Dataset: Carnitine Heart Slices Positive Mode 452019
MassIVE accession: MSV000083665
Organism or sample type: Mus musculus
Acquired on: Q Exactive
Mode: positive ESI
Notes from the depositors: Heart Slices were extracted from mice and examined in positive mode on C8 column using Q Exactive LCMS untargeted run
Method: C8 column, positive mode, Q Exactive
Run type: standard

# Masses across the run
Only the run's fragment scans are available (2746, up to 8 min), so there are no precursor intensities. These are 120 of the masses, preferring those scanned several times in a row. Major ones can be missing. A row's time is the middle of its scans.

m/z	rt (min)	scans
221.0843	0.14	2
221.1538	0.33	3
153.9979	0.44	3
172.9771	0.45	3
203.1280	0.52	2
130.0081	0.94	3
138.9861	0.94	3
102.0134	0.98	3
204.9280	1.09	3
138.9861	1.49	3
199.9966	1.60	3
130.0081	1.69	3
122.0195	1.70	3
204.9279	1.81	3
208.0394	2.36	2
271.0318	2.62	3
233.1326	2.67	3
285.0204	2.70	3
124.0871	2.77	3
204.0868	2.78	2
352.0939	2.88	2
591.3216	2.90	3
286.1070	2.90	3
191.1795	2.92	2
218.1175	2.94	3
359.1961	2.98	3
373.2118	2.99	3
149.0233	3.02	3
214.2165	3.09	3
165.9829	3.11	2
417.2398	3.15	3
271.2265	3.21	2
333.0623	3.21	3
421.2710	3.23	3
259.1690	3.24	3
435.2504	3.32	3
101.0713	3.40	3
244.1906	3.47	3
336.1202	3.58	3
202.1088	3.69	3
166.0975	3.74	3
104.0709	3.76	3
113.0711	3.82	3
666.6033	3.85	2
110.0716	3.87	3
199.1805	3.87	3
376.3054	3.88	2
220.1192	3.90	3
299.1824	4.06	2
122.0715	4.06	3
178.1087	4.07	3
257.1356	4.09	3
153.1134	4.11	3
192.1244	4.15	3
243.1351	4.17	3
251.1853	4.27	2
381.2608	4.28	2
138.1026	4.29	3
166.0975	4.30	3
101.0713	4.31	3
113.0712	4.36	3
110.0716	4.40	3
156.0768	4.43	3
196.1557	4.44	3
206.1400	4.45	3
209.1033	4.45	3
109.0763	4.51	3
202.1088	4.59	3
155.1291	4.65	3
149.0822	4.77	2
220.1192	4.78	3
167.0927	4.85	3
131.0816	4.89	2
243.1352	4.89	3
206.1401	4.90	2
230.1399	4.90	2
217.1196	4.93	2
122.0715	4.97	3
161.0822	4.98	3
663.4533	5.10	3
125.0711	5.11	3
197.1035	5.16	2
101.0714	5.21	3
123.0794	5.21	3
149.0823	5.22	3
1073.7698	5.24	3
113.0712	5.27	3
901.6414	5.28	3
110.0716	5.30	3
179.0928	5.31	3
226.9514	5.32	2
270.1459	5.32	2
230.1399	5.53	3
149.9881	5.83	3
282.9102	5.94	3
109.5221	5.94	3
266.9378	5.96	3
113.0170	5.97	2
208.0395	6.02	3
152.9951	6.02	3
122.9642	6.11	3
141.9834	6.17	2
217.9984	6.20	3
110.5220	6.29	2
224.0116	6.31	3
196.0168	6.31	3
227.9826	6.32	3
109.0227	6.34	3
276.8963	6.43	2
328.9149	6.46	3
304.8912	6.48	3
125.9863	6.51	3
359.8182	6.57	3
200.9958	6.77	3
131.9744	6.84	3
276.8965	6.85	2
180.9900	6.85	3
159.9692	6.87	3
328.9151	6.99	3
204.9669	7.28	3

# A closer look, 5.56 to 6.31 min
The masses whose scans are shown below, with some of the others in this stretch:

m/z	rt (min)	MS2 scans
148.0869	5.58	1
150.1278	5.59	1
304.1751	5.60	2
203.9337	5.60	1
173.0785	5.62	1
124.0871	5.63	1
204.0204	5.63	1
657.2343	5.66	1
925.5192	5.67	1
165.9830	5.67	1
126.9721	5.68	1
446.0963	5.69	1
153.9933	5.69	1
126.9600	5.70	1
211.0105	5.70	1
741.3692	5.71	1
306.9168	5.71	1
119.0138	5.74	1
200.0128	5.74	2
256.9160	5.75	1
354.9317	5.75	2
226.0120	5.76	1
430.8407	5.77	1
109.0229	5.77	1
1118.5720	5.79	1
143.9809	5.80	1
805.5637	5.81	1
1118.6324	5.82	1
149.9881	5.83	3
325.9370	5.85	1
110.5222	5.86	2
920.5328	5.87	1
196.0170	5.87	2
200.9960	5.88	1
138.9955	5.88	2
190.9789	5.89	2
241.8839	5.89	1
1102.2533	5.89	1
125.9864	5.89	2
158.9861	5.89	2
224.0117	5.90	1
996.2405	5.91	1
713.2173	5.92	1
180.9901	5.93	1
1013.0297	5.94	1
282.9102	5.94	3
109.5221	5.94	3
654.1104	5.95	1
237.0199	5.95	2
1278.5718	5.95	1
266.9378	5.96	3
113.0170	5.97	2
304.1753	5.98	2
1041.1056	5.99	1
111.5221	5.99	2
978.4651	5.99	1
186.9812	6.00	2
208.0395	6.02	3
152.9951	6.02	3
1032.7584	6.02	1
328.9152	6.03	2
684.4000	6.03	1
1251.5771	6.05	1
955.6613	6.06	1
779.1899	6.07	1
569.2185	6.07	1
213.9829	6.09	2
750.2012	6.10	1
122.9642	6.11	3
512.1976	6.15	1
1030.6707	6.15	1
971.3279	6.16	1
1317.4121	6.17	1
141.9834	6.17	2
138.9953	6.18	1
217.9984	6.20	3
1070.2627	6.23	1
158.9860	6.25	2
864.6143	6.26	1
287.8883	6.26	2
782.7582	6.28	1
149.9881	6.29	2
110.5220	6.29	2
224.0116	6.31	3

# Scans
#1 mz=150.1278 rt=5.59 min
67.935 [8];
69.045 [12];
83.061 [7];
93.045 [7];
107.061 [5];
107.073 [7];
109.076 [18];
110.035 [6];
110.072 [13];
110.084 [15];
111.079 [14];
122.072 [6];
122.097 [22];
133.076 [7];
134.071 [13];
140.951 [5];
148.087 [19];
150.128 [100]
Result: The ion is C10H16N+.

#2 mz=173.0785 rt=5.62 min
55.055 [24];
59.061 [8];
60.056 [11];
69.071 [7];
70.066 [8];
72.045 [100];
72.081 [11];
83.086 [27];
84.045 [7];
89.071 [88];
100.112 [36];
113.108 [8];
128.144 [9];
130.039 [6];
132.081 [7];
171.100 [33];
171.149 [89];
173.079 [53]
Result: Best ion formula, uncertain: C6H14NaO4+. The call may need more than this one scan. Some main peaks are unassigned, so the spectrum may be mixed.

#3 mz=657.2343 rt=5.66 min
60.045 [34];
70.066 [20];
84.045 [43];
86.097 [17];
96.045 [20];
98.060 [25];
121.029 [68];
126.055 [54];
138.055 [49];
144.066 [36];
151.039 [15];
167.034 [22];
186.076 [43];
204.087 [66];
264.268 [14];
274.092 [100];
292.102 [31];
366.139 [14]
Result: The ion is C25H41N2O18+. Estimated probability 1.00. Likely class: Organooxygen compounds.
Fragment ions: 60.045 = C2H6NO+; 70.066 = C4H8N+; 84.045 = C4H6NO+; 86.097 = C5H12N+; 96.045 = C5H6NO+; 98.060 = C5H8NO+; 121.029 = C7H5O2+; 126.055 = C6H8NO2+; 138.055 = C7H8NO2+; 144.066 = C6H10NO3+; 151.039 = C8H7O3+; 167.034 = C8H7O4+; 186.076 = C8H12NO4+; 204.087 = C8H14NO5+; 264.268 = C18H34N+; 274.092 = C11H16NO7+; 292.102 = C11H18NO8+; 366.139 = C14H24NO10+

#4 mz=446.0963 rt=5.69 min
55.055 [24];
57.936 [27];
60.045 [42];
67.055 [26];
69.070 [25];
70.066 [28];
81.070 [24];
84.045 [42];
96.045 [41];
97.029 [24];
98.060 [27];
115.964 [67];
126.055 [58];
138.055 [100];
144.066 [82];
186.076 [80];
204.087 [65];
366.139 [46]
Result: The ion is C14H24NO13S+. Estimated probability 0.94. Likely class: Organooxygen compounds.
Fragment ions: 55.055 = C4H7+; 60.045 = C2H6NO+; 67.055 = C5H7+; 69.070 = C5H9+; 70.066 = C4H8N+; 81.070 = C6H9+; 84.045 = C4H6NO+; 96.045 = C5H6NO+; 97.029 = C5H5O2+; 98.060 = C5H8NO+; 126.055 = C6H8NO2+; 138.055 = C7H8NO2+; 144.066 = C6H10NO3+; 186.076 = C8H12NO4+; 204.087 = C8H14NO5+; 366.139 = C14H24NO10+ (loss of SO3)

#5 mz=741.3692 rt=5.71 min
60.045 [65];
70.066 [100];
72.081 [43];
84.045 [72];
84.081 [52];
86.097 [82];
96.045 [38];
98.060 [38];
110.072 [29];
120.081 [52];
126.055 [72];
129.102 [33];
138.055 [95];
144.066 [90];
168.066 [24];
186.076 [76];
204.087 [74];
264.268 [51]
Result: Low-mass fragments fit 168.066 C8H10NO3+, 144.066 C6H10NO3+, 138.055 C7H8NO2+, 129.102 C6H13N2O+, 126.055 C6H8NO2+, 120.081 C8H10N+, 110.072 C5H8N3+, 98.060 C5H8NO+, 96.045 C5H6NO+, 86.097 C5H12N+, 84.081 C5H10N+, 84.045 C4H6NO+, 72.081 C4H10N+. Often a marker: 120.081 (phenylalanine immonium), 110.072 (histidine immonium), 86.097 (leucine or isoleucine immonium); isomers are possible.

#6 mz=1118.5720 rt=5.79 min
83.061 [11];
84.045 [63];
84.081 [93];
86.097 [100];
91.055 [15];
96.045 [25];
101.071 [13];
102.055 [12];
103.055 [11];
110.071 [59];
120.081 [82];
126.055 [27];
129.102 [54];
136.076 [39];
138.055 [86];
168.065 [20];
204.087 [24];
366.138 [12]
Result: Low-mass fragments fit 168.065 C8H10NO3+, 138.055 C7H8NO2+, 136.076 C8H10NO+, 129.102 C6H13N2O+, 126.055 C6H8NO2+, 120.081 C8H10N+, 110.071 C5H8N3+, 103.055 C8H7+, 102.055 C4H8NO2+, 101.071 C4H9N2O+, 96.045 C5H6NO+, 91.055 C7H7+, 86.097 C5H12N+, 84.081 C5H10N+, 84.045 C4H6NO+, 83.061 C4H7N2+. Often a marker: 136.076 (tyrosine immonium), 120.081 (phenylalanine immonium), 110.071 (histidine immonium); isomers are possible.

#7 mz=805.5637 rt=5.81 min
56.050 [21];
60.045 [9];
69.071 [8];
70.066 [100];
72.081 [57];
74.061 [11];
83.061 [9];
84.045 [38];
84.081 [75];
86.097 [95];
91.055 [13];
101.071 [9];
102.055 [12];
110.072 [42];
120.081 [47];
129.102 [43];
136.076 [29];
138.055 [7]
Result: Low-mass fragments fit 138.055 C7H8NO2+, 136.076 C8H10NO+, 129.102 C6H13N2O+, 120.081 C8H10N+, 110.072 C5H8N3+, 102.055 C4H8NO2+, 101.071 C4H9N2O+, 91.055 C7H7+, 86.097 C5H12N+, 84.081 C5H10N+, 84.045 C4H6NO+, 83.061 C4H7N2+, 74.061 C3H8NO+. Often a marker: 136.076 (tyrosine immonium), 120.081 (phenylalanine immonium), 110.072 (histidine immonium); isomers are possible.

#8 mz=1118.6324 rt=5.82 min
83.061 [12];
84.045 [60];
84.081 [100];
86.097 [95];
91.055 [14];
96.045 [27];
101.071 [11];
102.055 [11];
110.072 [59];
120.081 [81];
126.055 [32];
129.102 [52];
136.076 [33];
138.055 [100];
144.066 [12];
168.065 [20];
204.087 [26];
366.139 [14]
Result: Low-mass fragments fit 168.065 C8H10NO3+, 144.066 C6H10NO3+, 138.055 C7H8NO2+, 136.076 C8H10NO+, 129.102 C6H13N2O+, 126.055 C6H8NO2+, 120.081 C8H10N+, 110.072 C5H8N3+, 102.055 C4H8NO2+, 101.071 C4H9N2O+, 96.045 C5H6NO+, 91.055 C7H7+, 86.097 C5H12N+, 84.081 C5H10N+, 84.045 C4H6NO+, 83.061 C4H7N2+. Often a marker: 136.076 (tyrosine immonium), 120.081 (phenylalanine immonium), 110.072 (histidine immonium); isomers are possible.

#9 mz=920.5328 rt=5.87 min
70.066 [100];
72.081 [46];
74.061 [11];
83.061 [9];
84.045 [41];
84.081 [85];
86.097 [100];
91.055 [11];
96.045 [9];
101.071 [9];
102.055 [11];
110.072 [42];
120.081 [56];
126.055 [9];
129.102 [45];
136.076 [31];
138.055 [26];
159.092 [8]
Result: Low-mass fragments fit 159.092 C10H11N2+, 138.055 C7H8NO2+, 136.076 C8H10NO+, 129.102 C6H13N2O+, 126.055 C6H8NO2+, 120.081 C8H10N+, 110.072 C5H8N3+, 102.055 C4H8NO2+, 101.071 C4H9N2O+, 96.045 C5H6NO+, 91.055 C7H7+, 86.097 C5H12N+, 84.081 C5H10N+, 84.045 C4H6NO+, 83.061 C4H7N2+. Often a marker: 136.076 (tyrosine immonium), 120.081 (phenylalanine immonium), 110.072 (histidine immonium); isomers are possible.

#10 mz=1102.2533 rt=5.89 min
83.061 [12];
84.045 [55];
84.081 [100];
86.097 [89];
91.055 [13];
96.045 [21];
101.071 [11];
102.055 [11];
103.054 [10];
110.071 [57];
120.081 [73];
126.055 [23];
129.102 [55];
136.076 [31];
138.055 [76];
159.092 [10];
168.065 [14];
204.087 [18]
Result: Low-mass fragments fit 168.065 C8H10NO3+, 159.092 C10H11N2+, 138.055 C7H8NO2+, 136.076 C8H10NO+, 129.102 C6H13N2O+, 126.055 C6H8NO2+, 120.081 C8H10N+, 110.071 C5H8N3+, 103.054 C8H7+, 102.055 C4H8NO2+, 101.071 C4H9N2O+, 96.045 C5H6NO+, 91.055 C7H7+, 86.097 C5H12N+, 84.081 C5H10N+, 84.045 C4H6NO+, 83.061 C4H7N2+. Often a marker: 136.076 (tyrosine immonium), 120.081 (phenylalanine immonium), 110.071 (histidine immonium); isomers are possible.

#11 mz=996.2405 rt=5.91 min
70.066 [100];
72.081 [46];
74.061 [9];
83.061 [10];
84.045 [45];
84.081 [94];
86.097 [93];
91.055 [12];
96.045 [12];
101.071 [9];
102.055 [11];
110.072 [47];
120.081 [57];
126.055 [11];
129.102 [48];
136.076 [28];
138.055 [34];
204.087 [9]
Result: Low-mass fragments fit 138.055 C7H8NO2+, 136.076 C8H10NO+, 129.102 C6H13N2O+, 126.055 C6H8NO2+, 120.081 C8H10N+, 110.072 C5H8N3+, 102.055 C4H8NO2+, 101.071 C4H9N2O+, 96.045 C5H6NO+, 91.055 C7H7+, 86.097 C5H12N+, 84.081 C5H10N+, 84.045 C4H6NO+, 83.061 C4H7N2+, 74.061 C3H8NO+, 72.081 C4H10N+. Often a marker: 136.076 (tyrosine immonium), 120.081 (phenylalanine immonium), 110.072 (histidine immonium); isomers are possible.

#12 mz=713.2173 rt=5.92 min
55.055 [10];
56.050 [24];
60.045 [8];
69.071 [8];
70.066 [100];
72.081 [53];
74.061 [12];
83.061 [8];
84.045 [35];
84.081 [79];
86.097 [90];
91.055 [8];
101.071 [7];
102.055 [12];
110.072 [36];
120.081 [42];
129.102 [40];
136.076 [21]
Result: Low-mass fragments fit 136.076 C8H10NO+, 129.102 C6H13N2O+, 120.081 C8H10N+, 110.072 C5H8N3+, 102.055 C4H8NO2+, 101.071 C4H9N2O+, 91.055 C7H7+, 86.097 C5H12N+, 84.081 C5H10N+, 84.045 C4H6NO+, 83.061 C4H7N2+, 74.061 C3H8NO+. Often a marker: 136.076 (tyrosine immonium), 120.081 (phenylalanine immonium), 110.072 (histidine immonium); isomers are possible.

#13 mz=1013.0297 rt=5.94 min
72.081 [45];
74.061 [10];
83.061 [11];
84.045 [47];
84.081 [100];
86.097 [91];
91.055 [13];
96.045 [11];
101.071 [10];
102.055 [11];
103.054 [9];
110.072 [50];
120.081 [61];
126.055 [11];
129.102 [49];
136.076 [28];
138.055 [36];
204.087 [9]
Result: Low-mass fragments fit 138.055 C7H8NO2+, 136.076 C8H10NO+, 129.102 C6H13N2O+, 126.055 C6H8NO2+, 120.081 C8H10N+, 110.072 C5H8N3+, 103.054 C8H7+, 102.055 C4H8NO2+, 101.071 C4H9N2O+, 96.045 C5H6NO+, 91.055 C7H7+, 86.097 C5H12N+, 84.081 C5H10N+, 84.045 C4H6NO+, 83.061 C4H7N2+, 74.061 C3H8NO+, 72.081 C4H10N+. Often a marker: 136.076 (tyrosine immonium), 120.081 (phenylalanine immonium), 110.072 (histidine immonium); isomers are possible.

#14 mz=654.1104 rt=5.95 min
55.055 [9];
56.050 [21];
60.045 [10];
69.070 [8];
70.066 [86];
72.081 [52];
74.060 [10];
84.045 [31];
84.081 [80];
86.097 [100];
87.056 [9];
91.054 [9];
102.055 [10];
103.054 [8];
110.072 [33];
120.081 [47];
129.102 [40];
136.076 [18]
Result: Low-mass fragments fit 136.076 C8H10NO+, 129.102 C6H13N2O+, 120.081 C8H10N+, 110.072 C5H8N3+, 103.054 C8H7+, 102.055 C4H8NO2+, 91.054 C7H7+, 87.056 C3H7N2O+, 86.097 C5H12N+, 84.081 C5H10N+, 84.045 C4H6NO+, 74.060 C3H8NO+, 72.081 C4H10N+, 69.070 C5H9+. Often a marker: 136.076 (tyrosine immonium), 120.081 (phenylalanine immonium), 110.072 (histidine immonium); isomers are possible.

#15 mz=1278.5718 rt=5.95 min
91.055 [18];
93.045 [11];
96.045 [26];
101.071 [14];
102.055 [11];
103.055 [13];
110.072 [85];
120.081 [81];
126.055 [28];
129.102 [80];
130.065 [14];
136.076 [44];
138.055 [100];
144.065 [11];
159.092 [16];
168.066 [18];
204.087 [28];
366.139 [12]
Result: Low-mass fragments fit 168.066 C8H10NO3+, 159.092 C10H11N2+, 144.065 C6H10NO3+, 138.055 C7H8NO2+, 136.076 C8H10NO+, 130.065 C9H8N+, 129.102 C6H13N2O+, 126.055 C6H8NO2+, 120.081 C8H10N+, 110.072 C5H8N3+, 103.055 C8H7+, 102.055 C4H8NO2+, 101.071 C4H9N2O+, 96.045 C5H6NO+, 93.045 C5H5N2+, 91.055 C7H7+. Often a marker: 159.092 (tryptophan immonium), 136.076 (tyrosine immonium), 120.081 (phenylalanine immonium); isomers are possible.

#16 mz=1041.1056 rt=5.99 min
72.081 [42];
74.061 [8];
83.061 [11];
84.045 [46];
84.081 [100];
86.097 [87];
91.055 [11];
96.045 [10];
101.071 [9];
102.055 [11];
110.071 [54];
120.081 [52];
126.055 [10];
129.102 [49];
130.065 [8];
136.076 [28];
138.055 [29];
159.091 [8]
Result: Low-mass fragments fit 159.091 C10H11N2+, 138.055 C7H8NO2+, 136.076 C8H10NO+, 130.065 C9H8N+, 129.102 C6H13N2O+, 126.055 C6H8NO2+, 120.081 C8H10N+, 110.071 C5H8N3+, 102.055 C4H8NO2+, 101.071 C4H9N2O+, 96.045 C5H6NO+, 91.055 C7H7+, 86.097 C5H12N+, 84.081 C5H10N+, 84.045 C4H6NO+, 83.061 C4H7N2+, 74.061 C3H8NO+, 72.081 C4H10N+. Often a marker: 136.076 (tyrosine immonium), 120.081 (phenylalanine immonium), 110.071 (histidine immonium); isomers are possible.

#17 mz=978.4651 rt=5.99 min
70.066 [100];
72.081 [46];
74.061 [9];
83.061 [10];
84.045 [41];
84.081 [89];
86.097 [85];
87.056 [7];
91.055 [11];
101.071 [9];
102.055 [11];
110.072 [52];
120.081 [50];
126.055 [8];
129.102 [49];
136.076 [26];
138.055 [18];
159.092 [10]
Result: Low-mass fragments fit 159.092 C10H11N2+, 138.055 C7H8NO2+, 136.076 C8H10NO+, 129.102 C6H13N2O+, 126.055 C6H8NO2+, 120.081 C8H10N+, 110.072 C5H8N3+, 102.055 C4H8NO2+, 101.071 C4H9N2O+, 91.055 C7H7+, 87.056 C3H7N2O+, 86.097 C5H12N+, 84.081 C5H10N+, 84.045 C4H6NO+, 83.061 C4H7N2+, 74.061 C3H8NO+. Often a marker: 136.076 (tyrosine immonium), 120.081 (phenylalanine immonium), 110.072 (histidine immonium); isomers are possible.

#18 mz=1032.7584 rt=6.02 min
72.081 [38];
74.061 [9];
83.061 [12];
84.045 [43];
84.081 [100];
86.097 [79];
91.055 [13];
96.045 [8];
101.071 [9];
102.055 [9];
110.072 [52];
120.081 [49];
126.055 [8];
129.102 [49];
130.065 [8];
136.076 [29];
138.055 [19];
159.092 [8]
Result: Low-mass fragments fit 159.092 C10H11N2+, 138.055 C7H8NO2+, 136.076 C8H10NO+, 130.065 C9H8N+, 129.102 C6H13N2O+, 126.055 C6H8NO2+, 120.081 C8H10N+, 110.072 C5H8N3+, 102.055 C4H8NO2+, 101.071 C4H9N2O+, 96.045 C5H6NO+, 91.055 C7H7+, 86.097 C5H12N+, 84.081 C5H10N+, 84.045 C4H6NO+, 83.061 C4H7N2+, 74.061 C3H8NO+. Often a marker: 136.076 (tyrosine immonium), 120.081 (phenylalanine immonium), 110.072 (histidine immonium); isomers are possible.

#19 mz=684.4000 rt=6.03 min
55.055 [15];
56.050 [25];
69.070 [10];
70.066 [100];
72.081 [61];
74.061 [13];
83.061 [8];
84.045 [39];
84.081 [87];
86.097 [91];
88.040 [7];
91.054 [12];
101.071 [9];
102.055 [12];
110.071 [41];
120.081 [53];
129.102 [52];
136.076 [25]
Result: Low-mass fragments fit 136.076 C8H10NO+, 129.102 C6H13N2O+, 120.081 C8H10N+, 110.071 C5H8N3+, 102.055 C4H8NO2+, 101.071 C4H9N2O+, 91.054 C7H7+, 88.040 C3H6NO2+, 86.097 C5H12N+, 84.081 C5H10N+, 84.045 C4H6NO+, 83.061 C4H7N2+, 74.061 C3H8NO+, 72.081 C4H10N+, 69.070 C5H9+. Often a marker: 136.076 (tyrosine immonium), 120.081 (phenylalanine immonium), 110.071 (histidine immonium); isomers are possible.

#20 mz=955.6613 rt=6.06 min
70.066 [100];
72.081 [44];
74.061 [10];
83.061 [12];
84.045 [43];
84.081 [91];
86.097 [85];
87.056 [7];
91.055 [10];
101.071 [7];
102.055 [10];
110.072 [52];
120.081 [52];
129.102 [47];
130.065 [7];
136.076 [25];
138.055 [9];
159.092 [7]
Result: Low-mass fragments fit 159.092 C10H11N2+, 138.055 C7H8NO2+, 136.076 C8H10NO+, 130.065 C9H8N+, 129.102 C6H13N2O+, 120.081 C8H10N+, 110.072 C5H8N3+, 102.055 C4H8NO2+, 101.071 C4H9N2O+, 91.055 C7H7+, 87.056 C3H7N2O+, 86.097 C5H12N+, 84.081 C5H10N+, 84.045 C4H6NO+, 83.061 C4H7N2+, 74.061 C3H8NO+, 72.081 C4H10N+. Often a marker: 136.076 (tyrosine immonium), 120.081 (phenylalanine immonium), 110.072 (histidine immonium); isomers are possible.

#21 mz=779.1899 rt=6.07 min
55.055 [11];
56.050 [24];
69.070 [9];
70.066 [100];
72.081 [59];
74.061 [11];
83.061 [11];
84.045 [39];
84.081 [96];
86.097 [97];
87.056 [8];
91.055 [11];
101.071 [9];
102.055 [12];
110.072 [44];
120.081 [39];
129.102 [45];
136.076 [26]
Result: Low-mass fragments fit 136.076 C8H10NO+, 129.102 C6H13N2O+, 120.081 C8H10N+, 110.072 C5H8N3+, 102.055 C4H8NO2+, 101.071 C4H9N2O+, 91.055 C7H7+, 87.056 C3H7N2O+, 86.097 C5H12N+, 84.081 C5H10N+, 84.045 C4H6NO+, 83.061 C4H7N2+, 74.061 C3H8NO+, 72.081 C4H10N+. Often a marker: 136.076 (tyrosine immonium), 120.081 (phenylalanine immonium), 110.072 (histidine immonium); isomers are possible.

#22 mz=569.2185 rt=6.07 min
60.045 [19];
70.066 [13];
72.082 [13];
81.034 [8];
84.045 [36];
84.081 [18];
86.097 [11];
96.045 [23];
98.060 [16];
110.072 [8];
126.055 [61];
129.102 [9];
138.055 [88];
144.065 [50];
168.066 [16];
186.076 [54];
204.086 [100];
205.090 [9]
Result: The ion is C22H37N2O15+. Estimated probability 1.00. Likely class: Organooxygen compounds.
Fragment ions: 60.045 = C2H6NO+; 70.066 = C4H8N+; 72.082 = C4H10N+; 81.034 = C5H5O+; 84.045 = C4H6NO+; 84.081 = C5H10N+; 86.097 = C5H12N+; 96.045 = C5H6NO+; 98.060 = C5H8NO+; 126.055 = C6H8NO2+; 129.102 = C6H13N2O+; 138.055 = C7H8NO2+; 144.065 = C6H10NO3+; 168.066 = C8H10NO3+; 186.076 = C8H12NO4+; 204.086 = C8H14NO5+

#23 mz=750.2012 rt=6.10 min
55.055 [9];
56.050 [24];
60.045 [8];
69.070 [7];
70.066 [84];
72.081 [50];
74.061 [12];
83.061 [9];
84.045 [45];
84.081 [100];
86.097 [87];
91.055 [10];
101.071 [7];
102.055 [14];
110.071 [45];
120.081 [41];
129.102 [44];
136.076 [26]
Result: Low-mass fragments fit 136.076 C8H10NO+, 129.102 C6H13N2O+, 120.081 C8H10N+, 110.071 C5H8N3+, 102.055 C4H8NO2+, 101.071 C4H9N2O+, 91.055 C7H7+, 86.097 C5H12N+, 84.081 C5H10N+, 84.045 C4H6NO+, 83.061 C4H7N2+, 74.061 C3H8NO+, 72.081 C4H10N+, 69.070 C5H9+. Often a marker: 136.076 (tyrosine immonium), 120.081 (phenylalanine immonium), 110.071 (histidine immonium); isomers are possible.

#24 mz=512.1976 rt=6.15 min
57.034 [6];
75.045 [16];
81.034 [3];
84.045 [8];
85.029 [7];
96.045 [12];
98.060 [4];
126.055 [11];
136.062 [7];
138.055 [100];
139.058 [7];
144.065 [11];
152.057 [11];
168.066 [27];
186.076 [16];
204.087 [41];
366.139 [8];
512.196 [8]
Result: The ion is C20H34NO14+. Estimated probability 0.95. Likely class: Organooxygen compounds.
Fragment ions: 57.034 = C3H5O+; 75.045 = C3H7O2+; 84.045 = C4H6NO+; 85.029 = C4H5O2+; 96.045 = C5H6NO+; 126.055 = C6H8NO2+; 138.055 = C7H8NO2+; 144.065 = C6H10NO3+; 168.066 = C8H10NO3+; 186.076 = C8H12NO4+; 204.087 = C8H14NO5+; 366.139 = C14H24NO10+ (loss of C6H10O4); 512.196 = C20H34NO14+ precursor

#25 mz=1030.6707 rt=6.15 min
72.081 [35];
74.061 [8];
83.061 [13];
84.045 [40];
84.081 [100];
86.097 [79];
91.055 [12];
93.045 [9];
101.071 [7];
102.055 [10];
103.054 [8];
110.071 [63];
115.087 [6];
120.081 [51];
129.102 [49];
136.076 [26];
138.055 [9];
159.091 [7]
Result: Low-mass fragments fit 159.091 C10H11N2+, 138.055 C7H8NO2+, 136.076 C8H10NO+, 129.102 C6H13N2O+, 120.081 C8H10N+, 115.087 C5H11N2O+, 110.071 C5H8N3+, 103.054 C8H7+, 102.055 C4H8NO2+, 101.071 C4H9N2O+, 93.045 C5H5N2+, 91.055 C7H7+, 86.097 C5H12N+, 84.081 C5H10N+, 84.045 C4H6NO+, 83.061 C4H7N2+, 74.061 C3H8NO+, 72.081 C4H10N+. Often a marker: 136.076 (tyrosine immonium), 120.081 (phenylalanine immonium), 110.071 (histidine immonium); isomers are possible.

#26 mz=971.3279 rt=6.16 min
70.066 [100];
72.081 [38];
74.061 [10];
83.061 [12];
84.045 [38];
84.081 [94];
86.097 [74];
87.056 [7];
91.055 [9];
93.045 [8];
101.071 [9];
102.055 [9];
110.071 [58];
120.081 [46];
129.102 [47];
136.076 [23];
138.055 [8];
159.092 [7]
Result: Low-mass fragments fit 159.092 C10H11N2+, 138.055 C7H8NO2+, 136.076 C8H10NO+, 129.102 C6H13N2O+, 120.081 C8H10N+, 110.071 C5H8N3+, 102.055 C4H8NO2+, 101.071 C4H9N2O+, 93.045 C5H5N2+, 91.055 C7H7+, 87.056 C3H7N2O+, 86.097 C5H12N+, 84.081 C5H10N+, 84.045 C4H6NO+, 83.061 C4H7N2+, 74.061 C3H8NO+, 72.081 C4H10N+, 70.066 C4H8N+. Often a marker: 136.076 (tyrosine immonium), 120.081 (phenylalanine immonium), 110.071 (histidine immonium); isomers are possible.

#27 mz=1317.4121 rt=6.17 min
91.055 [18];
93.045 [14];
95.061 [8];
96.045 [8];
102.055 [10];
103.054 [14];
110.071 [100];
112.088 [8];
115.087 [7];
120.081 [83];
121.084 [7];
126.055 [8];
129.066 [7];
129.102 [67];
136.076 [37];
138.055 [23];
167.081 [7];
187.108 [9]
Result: Low-mass fragments fit 167.081 C8H11N2O2+, 138.055 C7H8NO2+, 136.076 C8H10NO+, 129.102 C6H13N2O+, 129.066 C5H9N2O2+, 126.055 C6H8NO2+, 120.081 C8H10N+, 115.087 C5H11N2O+, 110.071 C5H8N3+, 103.054 C8H7+, 102.055 C4H8NO2+, 96.045 C5H6NO+, 95.061 C5H7N2+, 93.045 C5H5N2+, 91.055 C7H7+. Often a marker: 136.076 (tyrosine immonium), 120.081 (phenylalanine immonium), 110.071 (histidine immonium); isomers are possible.

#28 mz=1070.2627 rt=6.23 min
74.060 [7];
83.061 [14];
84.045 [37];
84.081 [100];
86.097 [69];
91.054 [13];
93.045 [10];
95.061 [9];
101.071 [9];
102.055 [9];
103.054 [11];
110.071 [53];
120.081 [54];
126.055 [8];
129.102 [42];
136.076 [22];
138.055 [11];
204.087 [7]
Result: Low-mass fragments fit 138.055 C7H8NO2+, 136.076 C8H10NO+, 129.102 C6H13N2O+, 126.055 C6H8NO2+, 120.081 C8H10N+, 110.071 C5H8N3+, 103.054 C8H7+, 102.055 C4H8NO2+, 101.071 C4H9N2O+, 95.061 C5H7N2+, 93.045 C5H5N2+, 91.054 C7H7+, 86.097 C5H12N+, 84.081 C5H10N+, 84.045 C4H6NO+, 83.061 C4H7N2+, 74.060 C3H8NO+. Often a marker: 136.076 (tyrosine immonium), 120.081 (phenylalanine immonium), 110.071 (histidine immonium); isomers are possible.

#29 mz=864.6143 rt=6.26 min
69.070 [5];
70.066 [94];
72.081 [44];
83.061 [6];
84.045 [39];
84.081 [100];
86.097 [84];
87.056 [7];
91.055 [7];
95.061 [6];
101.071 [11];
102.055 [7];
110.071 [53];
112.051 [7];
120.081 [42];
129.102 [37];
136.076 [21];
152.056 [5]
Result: Low-mass fragments fit 136.076 C8H10NO+, 129.102 C6H13N2O+, 120.081 C8H10N+, 112.051 C4H6N3O+, 110.071 C5H8N3+, 102.055 C4H8NO2+, 101.071 C4H9N2O+, 95.061 C5H7N2+, 91.055 C7H7+, 86.097 C5H12N+, 84.081 C5H10N+, 84.045 C4H6NO+, 72.081 C4H10N+, 70.066 C4H8N+, 69.070 C5H9+. Often a marker: 136.076 (tyrosine immonium), 120.081 (phenylalanine immonium), 110.071 (histidine immonium); isomers are possible.

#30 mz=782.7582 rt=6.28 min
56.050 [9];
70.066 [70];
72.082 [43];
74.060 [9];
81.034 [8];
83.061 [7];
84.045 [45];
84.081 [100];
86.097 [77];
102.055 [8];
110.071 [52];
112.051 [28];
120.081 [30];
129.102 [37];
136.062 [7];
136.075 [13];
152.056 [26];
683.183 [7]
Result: Low-mass fragments fit 136.075 C8H10NO+, 136.062 C5H6N5+, 129.102 C6H13N2O+, 120.081 C8H10N+, 112.051 C4H6N3O+, 110.071 C5H8N3+, 102.055 C4H8NO2+, 86.097 C5H12N+, 84.081 C5H10N+, 84.045 C4H6NO+, 83.061 C4H7N2+, 81.034 C5H5O+, 74.060 C3H8NO+, 56.050 C3H6N+. Often a marker: 120.081 (phenylalanine immonium), 110.071 (histidine immonium), 86.097 (leucine or isoleucine immonium); isomers are possible.

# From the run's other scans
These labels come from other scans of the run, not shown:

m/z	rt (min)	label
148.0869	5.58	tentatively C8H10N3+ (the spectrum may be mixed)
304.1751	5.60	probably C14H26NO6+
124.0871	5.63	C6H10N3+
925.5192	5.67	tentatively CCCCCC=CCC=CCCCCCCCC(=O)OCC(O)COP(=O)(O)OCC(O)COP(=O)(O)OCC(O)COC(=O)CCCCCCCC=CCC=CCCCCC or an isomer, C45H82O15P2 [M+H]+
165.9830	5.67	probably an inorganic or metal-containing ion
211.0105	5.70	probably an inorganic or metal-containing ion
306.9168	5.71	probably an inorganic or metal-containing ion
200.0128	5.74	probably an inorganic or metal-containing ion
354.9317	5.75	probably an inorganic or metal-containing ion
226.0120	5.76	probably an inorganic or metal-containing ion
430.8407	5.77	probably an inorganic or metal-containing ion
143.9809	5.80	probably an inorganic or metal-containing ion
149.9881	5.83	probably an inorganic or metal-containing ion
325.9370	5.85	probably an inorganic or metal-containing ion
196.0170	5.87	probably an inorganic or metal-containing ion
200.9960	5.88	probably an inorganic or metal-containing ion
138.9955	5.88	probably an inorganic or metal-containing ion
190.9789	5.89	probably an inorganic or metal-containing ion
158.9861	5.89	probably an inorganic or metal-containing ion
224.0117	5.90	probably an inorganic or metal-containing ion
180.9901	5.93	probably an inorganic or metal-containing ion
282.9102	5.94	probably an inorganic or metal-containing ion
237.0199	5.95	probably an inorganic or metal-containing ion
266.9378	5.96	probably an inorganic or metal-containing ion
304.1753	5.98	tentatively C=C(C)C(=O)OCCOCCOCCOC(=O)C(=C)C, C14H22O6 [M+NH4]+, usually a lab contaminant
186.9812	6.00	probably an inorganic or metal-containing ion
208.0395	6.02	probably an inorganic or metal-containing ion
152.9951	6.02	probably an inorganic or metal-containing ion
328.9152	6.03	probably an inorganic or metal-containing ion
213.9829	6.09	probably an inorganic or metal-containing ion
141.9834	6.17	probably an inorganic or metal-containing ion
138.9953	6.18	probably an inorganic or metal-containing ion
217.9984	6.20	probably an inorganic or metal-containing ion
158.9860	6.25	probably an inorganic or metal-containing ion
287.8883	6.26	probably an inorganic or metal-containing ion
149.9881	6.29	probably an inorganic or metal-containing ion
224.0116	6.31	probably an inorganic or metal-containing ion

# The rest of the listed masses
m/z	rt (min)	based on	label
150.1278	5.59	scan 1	probably C10H16N+
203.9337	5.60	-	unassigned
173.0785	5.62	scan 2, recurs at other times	tentatively C6H14NaO4+ (the spectrum may be mixed) (perhaps background, or a peak's tail)
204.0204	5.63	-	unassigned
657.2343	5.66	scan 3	C25H41N2O18+
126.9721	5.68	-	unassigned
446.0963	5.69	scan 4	C14H24NO13S+
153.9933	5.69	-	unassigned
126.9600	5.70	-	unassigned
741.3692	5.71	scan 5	unassigned
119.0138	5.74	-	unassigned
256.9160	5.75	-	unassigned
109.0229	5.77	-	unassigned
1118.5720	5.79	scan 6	unassigned
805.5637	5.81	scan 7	unassigned
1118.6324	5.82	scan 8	unassigned
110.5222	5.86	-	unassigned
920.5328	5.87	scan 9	unassigned
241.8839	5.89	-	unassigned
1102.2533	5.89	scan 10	unassigned
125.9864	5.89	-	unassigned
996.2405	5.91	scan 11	unassigned
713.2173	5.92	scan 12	unassigned
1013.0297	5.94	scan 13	unassigned
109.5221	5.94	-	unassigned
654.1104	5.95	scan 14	unassigned
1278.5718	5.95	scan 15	unassigned
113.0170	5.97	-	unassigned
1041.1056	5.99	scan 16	unassigned
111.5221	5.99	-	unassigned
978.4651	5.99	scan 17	unassigned
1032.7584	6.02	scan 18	unassigned
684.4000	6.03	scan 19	unassigned
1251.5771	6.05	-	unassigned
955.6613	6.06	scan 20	unassigned
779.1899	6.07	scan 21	unassigned
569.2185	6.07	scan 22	C22H37N2O15+
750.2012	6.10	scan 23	unassigned
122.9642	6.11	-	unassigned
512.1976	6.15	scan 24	C20H34NO14+
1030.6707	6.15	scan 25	unassigned
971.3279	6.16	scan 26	unassigned
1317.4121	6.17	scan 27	unassigned
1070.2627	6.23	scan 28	unassigned
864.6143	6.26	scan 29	unassigned
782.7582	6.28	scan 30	unassigned
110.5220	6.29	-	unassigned